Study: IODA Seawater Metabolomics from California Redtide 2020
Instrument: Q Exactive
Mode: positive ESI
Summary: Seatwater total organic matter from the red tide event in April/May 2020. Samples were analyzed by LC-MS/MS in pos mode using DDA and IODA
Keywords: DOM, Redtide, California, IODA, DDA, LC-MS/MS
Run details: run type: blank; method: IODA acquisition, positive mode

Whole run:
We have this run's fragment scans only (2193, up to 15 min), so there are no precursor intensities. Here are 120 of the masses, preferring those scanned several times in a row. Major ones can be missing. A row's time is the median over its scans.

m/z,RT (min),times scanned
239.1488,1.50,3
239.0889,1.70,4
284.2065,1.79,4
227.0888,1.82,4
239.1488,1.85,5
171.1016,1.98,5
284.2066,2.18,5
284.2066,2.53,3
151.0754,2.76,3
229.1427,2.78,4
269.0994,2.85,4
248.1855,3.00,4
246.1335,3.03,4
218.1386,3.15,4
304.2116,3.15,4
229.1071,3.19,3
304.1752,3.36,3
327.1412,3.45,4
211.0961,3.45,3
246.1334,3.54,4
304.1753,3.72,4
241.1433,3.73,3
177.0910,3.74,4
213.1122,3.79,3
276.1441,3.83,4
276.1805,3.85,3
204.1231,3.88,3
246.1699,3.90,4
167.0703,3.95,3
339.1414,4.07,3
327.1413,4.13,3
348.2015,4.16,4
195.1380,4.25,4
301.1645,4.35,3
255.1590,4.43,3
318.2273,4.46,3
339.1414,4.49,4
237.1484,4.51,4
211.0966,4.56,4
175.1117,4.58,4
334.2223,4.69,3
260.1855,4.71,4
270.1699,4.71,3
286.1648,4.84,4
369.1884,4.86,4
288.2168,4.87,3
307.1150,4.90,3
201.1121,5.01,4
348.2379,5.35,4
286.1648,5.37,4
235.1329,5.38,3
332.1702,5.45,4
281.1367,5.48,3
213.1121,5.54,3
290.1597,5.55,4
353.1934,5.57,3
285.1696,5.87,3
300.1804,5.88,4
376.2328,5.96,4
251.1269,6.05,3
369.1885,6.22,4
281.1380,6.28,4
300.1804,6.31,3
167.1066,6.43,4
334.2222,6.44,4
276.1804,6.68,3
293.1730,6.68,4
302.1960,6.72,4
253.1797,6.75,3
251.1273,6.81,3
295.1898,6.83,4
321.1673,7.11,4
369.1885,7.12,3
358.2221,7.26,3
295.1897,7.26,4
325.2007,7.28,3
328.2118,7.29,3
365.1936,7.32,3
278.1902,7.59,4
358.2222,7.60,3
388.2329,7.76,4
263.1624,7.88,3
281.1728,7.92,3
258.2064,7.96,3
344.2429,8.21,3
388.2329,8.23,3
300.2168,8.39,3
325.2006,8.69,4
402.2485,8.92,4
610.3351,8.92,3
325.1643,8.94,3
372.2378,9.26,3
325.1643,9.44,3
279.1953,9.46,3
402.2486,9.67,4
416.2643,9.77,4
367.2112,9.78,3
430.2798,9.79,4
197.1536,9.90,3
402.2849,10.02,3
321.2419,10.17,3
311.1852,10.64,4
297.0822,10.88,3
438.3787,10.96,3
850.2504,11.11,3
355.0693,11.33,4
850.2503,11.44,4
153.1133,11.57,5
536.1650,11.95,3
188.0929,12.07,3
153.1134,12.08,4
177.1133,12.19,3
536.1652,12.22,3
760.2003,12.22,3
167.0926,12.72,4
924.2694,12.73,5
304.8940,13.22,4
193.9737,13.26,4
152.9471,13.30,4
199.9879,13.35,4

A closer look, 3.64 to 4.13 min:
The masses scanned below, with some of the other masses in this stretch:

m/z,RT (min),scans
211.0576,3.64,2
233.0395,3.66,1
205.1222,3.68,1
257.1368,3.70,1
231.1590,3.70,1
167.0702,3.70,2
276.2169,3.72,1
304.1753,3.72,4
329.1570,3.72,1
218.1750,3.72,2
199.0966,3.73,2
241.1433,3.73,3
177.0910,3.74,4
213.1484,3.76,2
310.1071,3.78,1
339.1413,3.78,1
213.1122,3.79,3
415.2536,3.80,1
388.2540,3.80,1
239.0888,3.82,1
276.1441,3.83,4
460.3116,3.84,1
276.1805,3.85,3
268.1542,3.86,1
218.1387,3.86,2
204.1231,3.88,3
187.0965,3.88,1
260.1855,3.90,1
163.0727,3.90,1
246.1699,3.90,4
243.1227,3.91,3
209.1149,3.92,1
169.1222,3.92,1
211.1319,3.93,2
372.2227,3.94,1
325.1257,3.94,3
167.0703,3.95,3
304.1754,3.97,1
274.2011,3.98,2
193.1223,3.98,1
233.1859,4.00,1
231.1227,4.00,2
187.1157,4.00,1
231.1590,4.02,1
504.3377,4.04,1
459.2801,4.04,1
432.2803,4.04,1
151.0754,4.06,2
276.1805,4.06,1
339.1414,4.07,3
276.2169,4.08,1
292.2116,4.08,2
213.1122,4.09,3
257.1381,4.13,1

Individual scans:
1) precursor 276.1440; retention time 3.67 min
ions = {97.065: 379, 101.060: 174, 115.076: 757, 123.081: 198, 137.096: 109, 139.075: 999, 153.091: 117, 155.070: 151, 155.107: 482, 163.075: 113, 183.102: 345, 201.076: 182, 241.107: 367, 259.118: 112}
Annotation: Ion formula C12H22NO6+; adduct and structure open.
Fragment ions:
  97.065 C6H9O+
  101.060 C5H9O2+
  115.076 C6H11O2+
  139.075 C8H11O2+
  153.091 C9H13O2+
  155.070 C8H11O3+
  155.107 C9H15O2+
  163.075 C10H11O2+
  183.102 C10H15O3+ (loss of C2H7NO3)
  201.076 C9H13O5+ (loss of C3H9NO)
  241.107 C12H17O5+ (loss of H2O + NH3)
  259.118 C12H19O6+ (loss of NH3)

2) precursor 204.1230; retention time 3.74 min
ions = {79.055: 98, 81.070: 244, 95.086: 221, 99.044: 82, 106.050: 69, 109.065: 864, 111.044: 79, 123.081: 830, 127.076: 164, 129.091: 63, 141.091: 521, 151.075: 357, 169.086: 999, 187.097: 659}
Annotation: C9H18NO4+; most likely C9H14O4 as [M+NH4]+. No structure assigned.
Candidates for C9H14O4 [M+NH4]+, with the chance of each:
  3-(2,2-dimethyl-5-oxooxolan-3-yl)propanoic acid, CC1(C)OC(=O)CC1CCC(=O)O: 6%
  3-hydroxy-5,5-dimethyl-3-(2-oxopropyl)oxolan-2-one, CC(=O)CC1(O)CC(C)(C)OC1=O: 4%
  something else: 90%
Fragment ions:
  79.055 C6H7+
  81.070 C6H9+
  95.086 C7H11+
  99.044 C5H7O2+
  109.065 C7H9O+
  111.044 C6H7O2+
  127.076 C7H11O2+ (loss of C2H7NO2)
  129.091 C7H13O2+ (loss of C2H5NO2)
  141.091 C8H13O2+ (loss of CH5NO2)
  151.075 C9H11O2+ (loss of 2 H2O + NH3)
  169.086 C9H13O3+ (loss of H2O + NH3)
  187.097 C9H15O4+ (loss of NH3)

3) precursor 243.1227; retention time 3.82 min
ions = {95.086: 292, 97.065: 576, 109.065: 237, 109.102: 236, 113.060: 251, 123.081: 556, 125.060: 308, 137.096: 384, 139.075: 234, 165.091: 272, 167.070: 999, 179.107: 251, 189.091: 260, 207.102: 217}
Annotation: Ion formula C12H19O5+; adduct and structure open.
Fragment ions:
  95.086 C7H11+
  97.065 C6H9O+
  109.065 C7H9O+
  109.102 C8H13+
  113.060 C6H9O2+
  125.060 C7H9O2+
  139.075 C8H11O2+
  165.091 C10H13O2+ (loss of C2H6O3)
  167.070 C9H11O3+ (loss of C3H8O2)
  179.107 C11H15O2+ (loss of CH2O2 + H2O)
  189.091 C12H13O2+ (loss of 3 H2O)
  207.102 C12H15O3+ (loss of 2 H2O)

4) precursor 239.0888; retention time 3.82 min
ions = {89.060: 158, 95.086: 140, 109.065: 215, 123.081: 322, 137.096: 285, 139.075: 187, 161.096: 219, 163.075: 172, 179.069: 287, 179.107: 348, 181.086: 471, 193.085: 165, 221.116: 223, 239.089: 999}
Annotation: Ion formula probably C10H16NaO5+.
Fragment ions:
  89.060 C4H9O2+
  95.086 C7H11+
  109.065 C7H9O+
  139.075 C8H11O2+
  163.075 C10H11O2+
  179.069 C8H12NaO3+ (loss of C2H4O2)
  181.086 C10H13O3+
  193.085 C9H14NaO3+ (loss of CH2O2)
  239.089 C10H16NaO5+ precursor

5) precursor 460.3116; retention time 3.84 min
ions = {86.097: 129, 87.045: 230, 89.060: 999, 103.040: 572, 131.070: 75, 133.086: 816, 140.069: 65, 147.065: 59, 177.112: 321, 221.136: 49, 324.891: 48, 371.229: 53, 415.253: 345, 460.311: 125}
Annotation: Tentatively PEG-10EO, CCOCCOCCOCCOCCOCCOCCOCCOCCOCCO (C20H42O10, [M+NH4]+). Class: Organooxygen compounds.
Candidates for C20H42O10 [M+NH4]+, with the chance of each:
  PEG-10EO, CCOCCOCCOCCOCCOCCOCCOCCOCCOCCO: 52%
  something else: 48%
Fragment ions:
  87.045 C4H7O2+
  89.060 C4H9O2+
  103.040 C4H7O3+
  131.070 C6H11O3+
  133.086 C6H13O3+
  147.065 C6H11O4+
  177.112 C8H17O4+
  371.229 C16H35O9+ (loss of C4H11NO)
  415.253 C18H39O10+ (loss of C2H7N)
  460.311 C20H46NO10+ precursor

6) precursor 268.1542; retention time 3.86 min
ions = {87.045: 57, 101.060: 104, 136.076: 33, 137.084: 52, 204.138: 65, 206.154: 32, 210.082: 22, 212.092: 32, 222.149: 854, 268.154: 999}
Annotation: C14H22NO4+; most likely C14H21NO4 as [M+H]+. No structure assigned. Class: Carboxylic acids and derivatives.
Fragment ions:
  87.045 C4H7O2+
  101.060 C5H9O2+
  204.138 C13H18NO+ (loss of CH2O2 + H2O)
  222.149 C13H20NO2+ (loss of CH2O2)
  268.154 C14H22NO4+ precursor

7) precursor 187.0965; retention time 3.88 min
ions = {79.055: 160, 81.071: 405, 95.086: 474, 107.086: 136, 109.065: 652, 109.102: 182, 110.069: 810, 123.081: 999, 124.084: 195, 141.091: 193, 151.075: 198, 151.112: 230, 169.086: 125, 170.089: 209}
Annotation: Comes out with scan 2, and the two masses fit one molecule, C9H14O4, as [M+NH4]+ there and [M+H]+ here. So this ion is probably C9H15O4+.
Fragment ions:
  79.055 C6H7+
  81.071 C6H9+
  95.086 C7H11+ (loss of C2H4O4)
  107.086 C8H11+ (loss of CH4O4)
  109.065 C7H9O+ (loss of C2H6O3)
  109.102 C8H13+ (loss of CH2O4)
  141.091 C8H13O2+ (loss of CH2O2)
  151.075 C9H11O2+ (loss of 2 H2O)
  169.086 C9H13O3+ (loss of H2O)

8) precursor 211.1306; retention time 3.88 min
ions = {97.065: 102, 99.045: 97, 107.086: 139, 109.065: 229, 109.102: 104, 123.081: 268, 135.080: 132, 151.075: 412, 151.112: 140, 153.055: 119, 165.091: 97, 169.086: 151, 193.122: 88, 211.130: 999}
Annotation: Ion formula probably C10H20NaO3+. This spectrum alone may not be enough to confirm it.
Fragment ions:
  97.065 C6H9O+
  99.045 C5H7O2+
  107.086 C8H11+
  109.065 C7H9O+
  109.102 C8H13+
  151.112 C10H15O+
  211.130 C10H20NaO3+ precursor

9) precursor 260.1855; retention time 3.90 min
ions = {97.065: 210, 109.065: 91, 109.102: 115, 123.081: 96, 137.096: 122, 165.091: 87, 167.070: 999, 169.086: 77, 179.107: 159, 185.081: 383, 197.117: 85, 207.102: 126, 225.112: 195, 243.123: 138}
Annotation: C13H26NO4+; most likely C13H22O4 as [M+NH4]+. No structure assigned. Much of the strong signal is not assigned to this ion.

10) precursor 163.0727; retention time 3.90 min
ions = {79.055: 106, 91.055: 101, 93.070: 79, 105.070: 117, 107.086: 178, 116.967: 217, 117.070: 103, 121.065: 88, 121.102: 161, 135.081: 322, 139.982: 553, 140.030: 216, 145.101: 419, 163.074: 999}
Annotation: Ion formula probably C8H12NaO2+. May be an in-source fragment.

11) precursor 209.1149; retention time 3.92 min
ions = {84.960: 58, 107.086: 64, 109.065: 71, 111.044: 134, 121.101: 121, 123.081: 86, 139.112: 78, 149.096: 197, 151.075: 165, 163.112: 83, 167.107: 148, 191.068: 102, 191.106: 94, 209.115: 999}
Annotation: Ion formula probably C10H18NaO3+.
Fragment ions:
  107.086 C8H11+
  109.065 C7H9O+
  111.044 C6H7O2+
  139.112 C9H15O+ (loss of CH3NaO2)
  149.096 C10H13O+
  167.107 C10H15O2+
  191.106 C10H16NaO2+ (loss of H2O)
  209.115 C10H18NaO3+ precursor

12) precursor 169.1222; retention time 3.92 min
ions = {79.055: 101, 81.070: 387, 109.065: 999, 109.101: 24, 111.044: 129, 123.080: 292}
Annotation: C10H17O2+; most likely C10H16O2 as [M+H]+. No structure assigned.
Candidates for C10H16O2 [M+H]+, with the chance of each:
  diosphenol, CC1=C(O)C(=O)C(C(C)C)CC1: 5%
  Geranic acid, CC(C)=CCCC(C)=CC(=O)O: 5%
  Massoia lactone, CCCCCC1CC=CC(=O)O1: 4%
  something else: 86%
Fragment ions:
  79.055 C6H7+ (loss of C4H10O2)
  81.070 C6H9+ (loss of C4H8O2)
  109.065 C7H9O+ (loss of C3H8O)
  111.044 C6H7O2+ (loss of C4H10)

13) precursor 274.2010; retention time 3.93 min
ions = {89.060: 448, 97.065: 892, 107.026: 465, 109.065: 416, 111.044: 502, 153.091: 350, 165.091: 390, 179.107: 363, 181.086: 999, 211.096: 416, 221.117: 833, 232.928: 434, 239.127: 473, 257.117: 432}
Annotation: C14H28NO4+; most likely C14H24O4 as [M+NH4]+. No structure assigned. Much of the strong signal is not assigned to this ion.

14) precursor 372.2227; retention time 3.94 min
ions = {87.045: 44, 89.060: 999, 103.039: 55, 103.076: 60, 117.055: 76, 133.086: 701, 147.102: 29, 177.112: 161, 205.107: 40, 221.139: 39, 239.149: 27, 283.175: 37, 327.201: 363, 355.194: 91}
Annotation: C15H34NO9+; most likely C15H30O9 as [M+NH4]+. No structure assigned.
Candidates for C15H30O9 [M+NH4]+, with the chance of each:
  O=C(O)CCOCCOCCOCCOCCOCCOCCO: 43%
  COC(=O)COCCOCCOCCOCCOCCOCCO: 9%
  something else: 48%
Fragment ions:
  87.045 C4H7O2+
  89.060 C4H9O2+
  103.039 C4H7O3+
  103.076 C5H11O2+
  117.055 C5H9O3+
  133.086 C6H13O3+
  177.112 C8H17O4+
  327.201 C14H31O8+ (loss of CH3NO)

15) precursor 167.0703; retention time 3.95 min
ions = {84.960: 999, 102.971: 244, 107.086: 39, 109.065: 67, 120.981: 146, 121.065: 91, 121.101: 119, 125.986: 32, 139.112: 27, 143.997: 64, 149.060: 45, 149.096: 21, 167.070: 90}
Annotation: C9H11O3+; most likely C9H10O3 as [M+H]+. No structure assigned. Much of the strong signal is not assigned to this ion.

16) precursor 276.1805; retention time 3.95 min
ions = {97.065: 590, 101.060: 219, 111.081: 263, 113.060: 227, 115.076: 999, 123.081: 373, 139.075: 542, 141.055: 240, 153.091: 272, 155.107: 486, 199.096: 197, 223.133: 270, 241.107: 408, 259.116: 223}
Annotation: C13H26NO5+; most likely C13H22O5 as [M+NH4]+. No structure assigned.
Fragment ions:
  97.065 C6H9O+
  101.060 C5H9O2+
  111.081 C7H11O+
  113.060 C6H9O2+
  115.076 C6H11O2+
  139.075 C8H11O2+
  141.055 C7H9O3+
  155.107 C9H15O2+
  199.096 C10H15O4+
  223.133 C13H19O3+ (loss of 2 H2O + NH3)

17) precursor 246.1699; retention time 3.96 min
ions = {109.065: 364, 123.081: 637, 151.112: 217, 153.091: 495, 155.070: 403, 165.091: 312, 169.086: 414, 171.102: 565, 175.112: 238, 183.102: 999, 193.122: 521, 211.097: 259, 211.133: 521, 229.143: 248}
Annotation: Ion formula C12H24NO4+; adduct and structure open.
Fragment ions:
  109.065 C7H9O+
  151.112 C10H15O+
  153.091 C9H13O2+
  165.091 C10H13O2+
  169.086 C9H13O3+
  171.102 C9H15O3+ (loss of C3H9NO)
  175.112 C12H15O+
  183.102 C10H15O3+
  193.122 C12H17O2+ (loss of 2 H2O + NH3)
  211.133 C12H19O3+ (loss of H2O + NH3)
  229.143 C12H21O4+ (loss of NH3)

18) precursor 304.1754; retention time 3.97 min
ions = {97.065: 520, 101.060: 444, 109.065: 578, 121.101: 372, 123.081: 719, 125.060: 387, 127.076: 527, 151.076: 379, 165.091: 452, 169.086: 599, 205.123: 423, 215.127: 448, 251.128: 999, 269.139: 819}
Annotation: Ion formula C14H26NO6+; adduct and structure open.
Fragment ions:
  97.065 C6H9O+
  101.060 C5H9O2+
  109.065 C7H9O+
  125.060 C7H9O2+
  127.076 C7H11O2+
  151.076 C9H11O2+
  165.091 C10H13O2+
  169.086 C9H13O3+
  205.123 C13H17O2+
  215.127 C11H19O4+ (loss of C3H7NO2)
  251.128 C14H19O4+ (loss of 2 H2O + NH3)
  269.139 C14H21O5+ (loss of H2O + NH3)

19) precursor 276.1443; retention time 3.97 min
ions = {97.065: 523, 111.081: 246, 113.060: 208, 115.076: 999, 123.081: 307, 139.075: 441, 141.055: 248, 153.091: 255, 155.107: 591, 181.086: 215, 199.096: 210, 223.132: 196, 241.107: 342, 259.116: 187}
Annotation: Ion formula C12H22NO6+; adduct and structure open.
Fragment ions:
  97.065 C6H9O+
  111.081 C7H11O+
  113.060 C6H9O2+
  115.076 C6H11O2+
  139.075 C8H11O2+
  141.055 C7H9O3+
  153.091 C9H13O2+
  155.107 C9H15O2+
  181.086 C10H13O3+
  199.096 C10H15O4+ (loss of C2H7NO2)
  241.107 C12H17O5+ (loss of H2O + NH3)

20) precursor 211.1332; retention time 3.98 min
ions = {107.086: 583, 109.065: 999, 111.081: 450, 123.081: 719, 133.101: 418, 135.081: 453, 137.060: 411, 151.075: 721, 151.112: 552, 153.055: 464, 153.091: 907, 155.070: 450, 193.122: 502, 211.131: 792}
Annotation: Mass differences fit H2O to 193.122, C4H8 to 155.070, C2H4O2 to 151.112. By mass alone: 133.101 C10H13+, 107.086 C8H11+. No formula scored well. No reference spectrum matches.

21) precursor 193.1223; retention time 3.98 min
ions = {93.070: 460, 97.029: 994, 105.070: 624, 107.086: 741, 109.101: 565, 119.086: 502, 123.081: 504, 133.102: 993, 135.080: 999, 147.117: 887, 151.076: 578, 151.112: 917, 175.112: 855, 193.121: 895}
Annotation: Ion formula C12H17O2+; adduct and structure open.
Fragment ions:
  93.070 C7H9+
  97.029 C5H5O2+ (loss of C7H12)
  105.070 C8H9+ (loss of C4H8O2)
  107.086 C8H11+ (loss of C4H6O2)
  109.101 C8H13+ (loss of C4H4O2)
  119.086 C9H11+ (loss of C3H6O2)
  133.102 C10H13+ (loss of C2H4O2)
  135.080 C9H11O+ (loss of C3H6O)
  147.117 C11H15+ (loss of CH2O2)
  151.076 C9H11O2+ (loss of C3H6)
  151.112 C10H15O+ (loss of C2H2O)
  175.112 C12H15O+ (loss of H2O)
  193.121 C12H17O2+ precursor

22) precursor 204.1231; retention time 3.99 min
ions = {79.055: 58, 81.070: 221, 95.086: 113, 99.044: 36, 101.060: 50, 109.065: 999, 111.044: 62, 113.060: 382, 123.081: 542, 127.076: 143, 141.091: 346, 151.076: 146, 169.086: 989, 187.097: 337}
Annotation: C9H18NO4+; most likely C9H14O4 as [M+NH4]+. No structure assigned. Class: Lactones.
Candidates for C9H14O4 [M+NH4]+, with the chance of each:
  3-(2,2-dimethyl-5-oxooxolan-3-yl)propanoic acid, CC1(C)OC(=O)CC1CCC(=O)O: 6%
  3-hydroxy-5,5-dimethyl-3-(2-oxopropyl)oxolan-2-one, CC(=O)CC1(O)CC(C)(C)OC1=O: 4%
  something else: 90%
Fragment ions:
  79.055 C6H7+
  81.070 C6H9+
  95.086 C7H11+
  101.060 C5H9O2+
  109.065 C7H9O+
  111.044 C6H7O2+
  113.060 C6H9O2+ (loss of C3H9NO2)
  127.076 C7H11O2+ (loss of C2H7NO2)
  141.091 C8H13O2+ (loss of CH5NO2)
  151.076 C9H11O2+ (loss of 2 H2O + NH3)
  169.086 C9H13O3+ (loss of H2O + NH3)
  187.097 C9H15O4+ (loss of NH3)

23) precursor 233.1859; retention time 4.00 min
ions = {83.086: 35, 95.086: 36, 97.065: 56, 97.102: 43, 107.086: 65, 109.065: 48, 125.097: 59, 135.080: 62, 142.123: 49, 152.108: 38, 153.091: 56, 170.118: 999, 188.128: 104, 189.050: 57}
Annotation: C11H25N2O3+; most likely C11H21NO3 as [M+NH4]+. No structure assigned.
Candidates for C11H21NO3 [M+NH4]+, with the chance of each:
  ethyl 9-amino-9-oxononanoate, CCOC(=O)CCCCCCCC(N)=O: 11%
  something else: 89%
Fragment ions:
  97.065 C6H9O+
  97.102 C7H13+
  107.086 C8H11+
  109.065 C7H9O+
  125.097 C8H13O+
  142.123 C8H16NO+ (loss of C3H9NO2)
  170.118 C9H16NO2+
  188.128 C9H18NO3+ (loss of C2H7N)

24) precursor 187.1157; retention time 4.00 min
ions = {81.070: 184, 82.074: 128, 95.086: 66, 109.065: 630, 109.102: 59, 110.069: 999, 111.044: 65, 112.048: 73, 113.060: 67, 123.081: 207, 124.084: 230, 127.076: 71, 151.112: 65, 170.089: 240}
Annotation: Ion formula C9H16NO3+; adduct and structure open. What was isolated is the M+1 isotope of that ion.

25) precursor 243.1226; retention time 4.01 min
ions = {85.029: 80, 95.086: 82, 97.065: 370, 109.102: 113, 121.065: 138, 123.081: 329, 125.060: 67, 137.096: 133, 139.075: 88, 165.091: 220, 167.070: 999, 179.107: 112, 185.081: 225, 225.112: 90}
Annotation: Ion formula C12H19O5+; adduct and structure open.
Fragment ions:
  85.029 C4H5O2+
  95.086 C7H11+
  97.065 C6H9O+
  109.102 C8H13+
  121.065 C8H9O+
  125.060 C7H9O2+
  139.075 C8H11O2+
  165.091 C10H13O2+ (loss of C2H6O3)
  167.070 C9H11O3+ (loss of C3H8O2)
  179.107 C11H15O2+ (loss of CH2O2 + H2O)
  185.081 C9H13O4+ (loss of C3H6O)
  225.112 C12H17O4+ (loss of H2O)

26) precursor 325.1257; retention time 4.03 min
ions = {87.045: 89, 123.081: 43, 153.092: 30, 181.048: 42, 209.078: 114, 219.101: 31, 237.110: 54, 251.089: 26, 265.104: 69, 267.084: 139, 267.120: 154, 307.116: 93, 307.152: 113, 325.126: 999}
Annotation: C14H22NaO7+; most likely C14H22O7 as [M+Na]+. No structure assigned.
Fragment ions:
  87.045 C4H7O2+
  153.092 C9H13O2+
  181.048 C7H10NaO4+
  209.078 C9H14NaO4+
  219.101 C11H16NaO3+
  237.110 C11H18NaO4+ (loss of C3H4O3)
  251.089 C11H16NaO5+ (loss of C3H6O2)
  267.084 C11H16NaO6+ (loss of C3H6O)
  267.120 C12H20NaO5+ (loss of C2H2O2)
  307.116 C14H20NaO6+ (loss of H2O)
  325.126 C14H22NaO7+ precursor

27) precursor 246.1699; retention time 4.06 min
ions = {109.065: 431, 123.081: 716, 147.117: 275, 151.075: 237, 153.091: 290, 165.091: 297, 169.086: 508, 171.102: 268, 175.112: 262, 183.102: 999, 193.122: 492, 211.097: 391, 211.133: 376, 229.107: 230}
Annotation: C12H24NO4+; most likely C12H20O4 as [M+NH4]+. No structure assigned.
Fragment ions:
  109.065 C7H9O+
  147.117 C11H15+
  151.075 C9H11O2+
  153.091 C9H13O2+
  165.091 C10H13O2+
  169.086 C9H13O3+
  171.102 C9H15O3+ (loss of C3H9NO)
  175.112 C12H15O+
  183.102 C10H15O3+
  193.122 C12H17O2+ (loss of 2 H2O + NH3)
  211.133 C12H19O3+ (loss of H2O + NH3)

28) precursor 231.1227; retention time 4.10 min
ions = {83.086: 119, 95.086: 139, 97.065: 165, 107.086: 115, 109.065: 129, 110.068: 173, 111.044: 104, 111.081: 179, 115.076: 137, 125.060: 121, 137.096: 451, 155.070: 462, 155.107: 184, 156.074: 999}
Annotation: C11H19O5+; most likely C11H18O5 as [M+H]+. No structure assigned.
Fragment ions:
  83.086 C6H11+
  95.086 C7H11+
  97.065 C6H9O+
  107.086 C8H11+
  109.065 C7H9O+
  111.044 C6H7O2+
  111.081 C7H11O+
  115.076 C6H11O2+
  125.060 C7H9O2+
  155.070 C8H11O3+ (loss of C3H8O2)
  155.107 C9H15O2+ (loss of C2H4O3)

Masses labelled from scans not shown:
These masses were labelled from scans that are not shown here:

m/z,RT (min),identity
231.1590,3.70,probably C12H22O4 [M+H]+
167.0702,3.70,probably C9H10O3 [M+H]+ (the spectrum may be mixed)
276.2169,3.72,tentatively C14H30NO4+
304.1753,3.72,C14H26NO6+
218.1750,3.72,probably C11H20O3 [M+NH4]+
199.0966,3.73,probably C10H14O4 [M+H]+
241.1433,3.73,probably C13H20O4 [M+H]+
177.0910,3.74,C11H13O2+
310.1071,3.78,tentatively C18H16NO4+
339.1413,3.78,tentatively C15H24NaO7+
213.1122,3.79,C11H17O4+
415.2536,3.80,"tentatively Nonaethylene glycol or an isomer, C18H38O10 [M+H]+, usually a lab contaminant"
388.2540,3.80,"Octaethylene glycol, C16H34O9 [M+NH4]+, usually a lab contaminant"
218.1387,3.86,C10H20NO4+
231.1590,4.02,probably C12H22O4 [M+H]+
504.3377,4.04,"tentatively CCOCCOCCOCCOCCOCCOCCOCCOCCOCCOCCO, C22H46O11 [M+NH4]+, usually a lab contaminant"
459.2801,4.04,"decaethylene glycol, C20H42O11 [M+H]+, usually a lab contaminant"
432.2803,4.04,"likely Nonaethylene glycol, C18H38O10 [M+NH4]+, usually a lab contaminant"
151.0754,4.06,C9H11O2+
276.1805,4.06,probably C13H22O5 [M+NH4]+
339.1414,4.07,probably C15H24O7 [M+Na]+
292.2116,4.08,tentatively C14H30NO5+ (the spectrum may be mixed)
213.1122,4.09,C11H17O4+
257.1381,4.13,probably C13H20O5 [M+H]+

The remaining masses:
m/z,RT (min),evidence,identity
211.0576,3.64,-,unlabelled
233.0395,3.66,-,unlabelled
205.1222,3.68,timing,probably [M+H-2H2O]+ of the molecule that gives 241.1433 (C13H20O4)
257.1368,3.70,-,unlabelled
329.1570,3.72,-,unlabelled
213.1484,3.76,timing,probably [M+H-H2O]+ of the molecule that gives 231.1590 (C12H22O4)
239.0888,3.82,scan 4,tentatively C10H16NaO5+
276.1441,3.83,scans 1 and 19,C12H22NO6+
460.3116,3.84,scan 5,"tentatively PEG-10EO, C20H42O10 [M+NH4]+, usually a lab contaminant"
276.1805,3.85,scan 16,probably C13H22O5 [M+NH4]+
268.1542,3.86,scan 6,probably C14H21NO4 [M+H]+
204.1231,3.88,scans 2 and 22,probably C9H14O4 [M+NH4]+
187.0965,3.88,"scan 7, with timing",probably [M+H]+ of the molecule that gives 204.1231 (C9H14O4)
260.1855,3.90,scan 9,probably C13H22O4 [M+NH4]+ (the spectrum may be mixed)
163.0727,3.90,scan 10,tentatively C8H12NaO2+
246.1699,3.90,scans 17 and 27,probably C12H20O4 [M+NH4]+
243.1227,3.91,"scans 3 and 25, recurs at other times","C12H19O5+ (perhaps background, or a peak's tail)"
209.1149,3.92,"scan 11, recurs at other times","tentatively C10H18NaO3+ (perhaps background, or a peak's tail)"
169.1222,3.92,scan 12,probably C10H16O2 [M+H]+
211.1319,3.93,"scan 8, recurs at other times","tentatively C10H20NaO3+ (perhaps background, or a peak's tail)"
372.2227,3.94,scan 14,probably C15H30O9 [M+NH4]+
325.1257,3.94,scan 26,probably C14H22O7 [M+Na]+
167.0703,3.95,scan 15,probably C9H10O3 [M+H]+ (the spectrum may be mixed)
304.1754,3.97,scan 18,C14H26NO6+
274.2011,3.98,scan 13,probably C14H24O4 [M+NH4]+ (the spectrum may be mixed)
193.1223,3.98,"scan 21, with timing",probably [M+H-2H2O]+ of the molecule that gives 246.1699 (C12H20O4)
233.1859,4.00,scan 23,probably C11H21NO3 [M+NH4]+
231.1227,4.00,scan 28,probably C11H18O5 [M+H]+
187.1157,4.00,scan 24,perhaps an isotope peak of C9H16NO3+
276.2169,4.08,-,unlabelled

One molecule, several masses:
- At 3.70 min, 2 masses probably come from one molecule, C12H22O4: 231.1590 [M+H]+ and 213.1484 [M+H-H2O]+.
- At 3.73 min, 2 masses probably come from one molecule, C13H20O4: 241.1433 [M+H]+ and 205.1222 [M+H-2H2O]+.
- At 3.88 min, 2 masses probably come from one molecule, C9H14O4: 204.1231 [M+NH4]+ and 187.0965 [M+H]+.
- At 3.90 min, 2 masses probably come from one molecule, C12H20O4: 246.1699 [M+NH4]+ and 193.1223 [M+H-2H2O]+.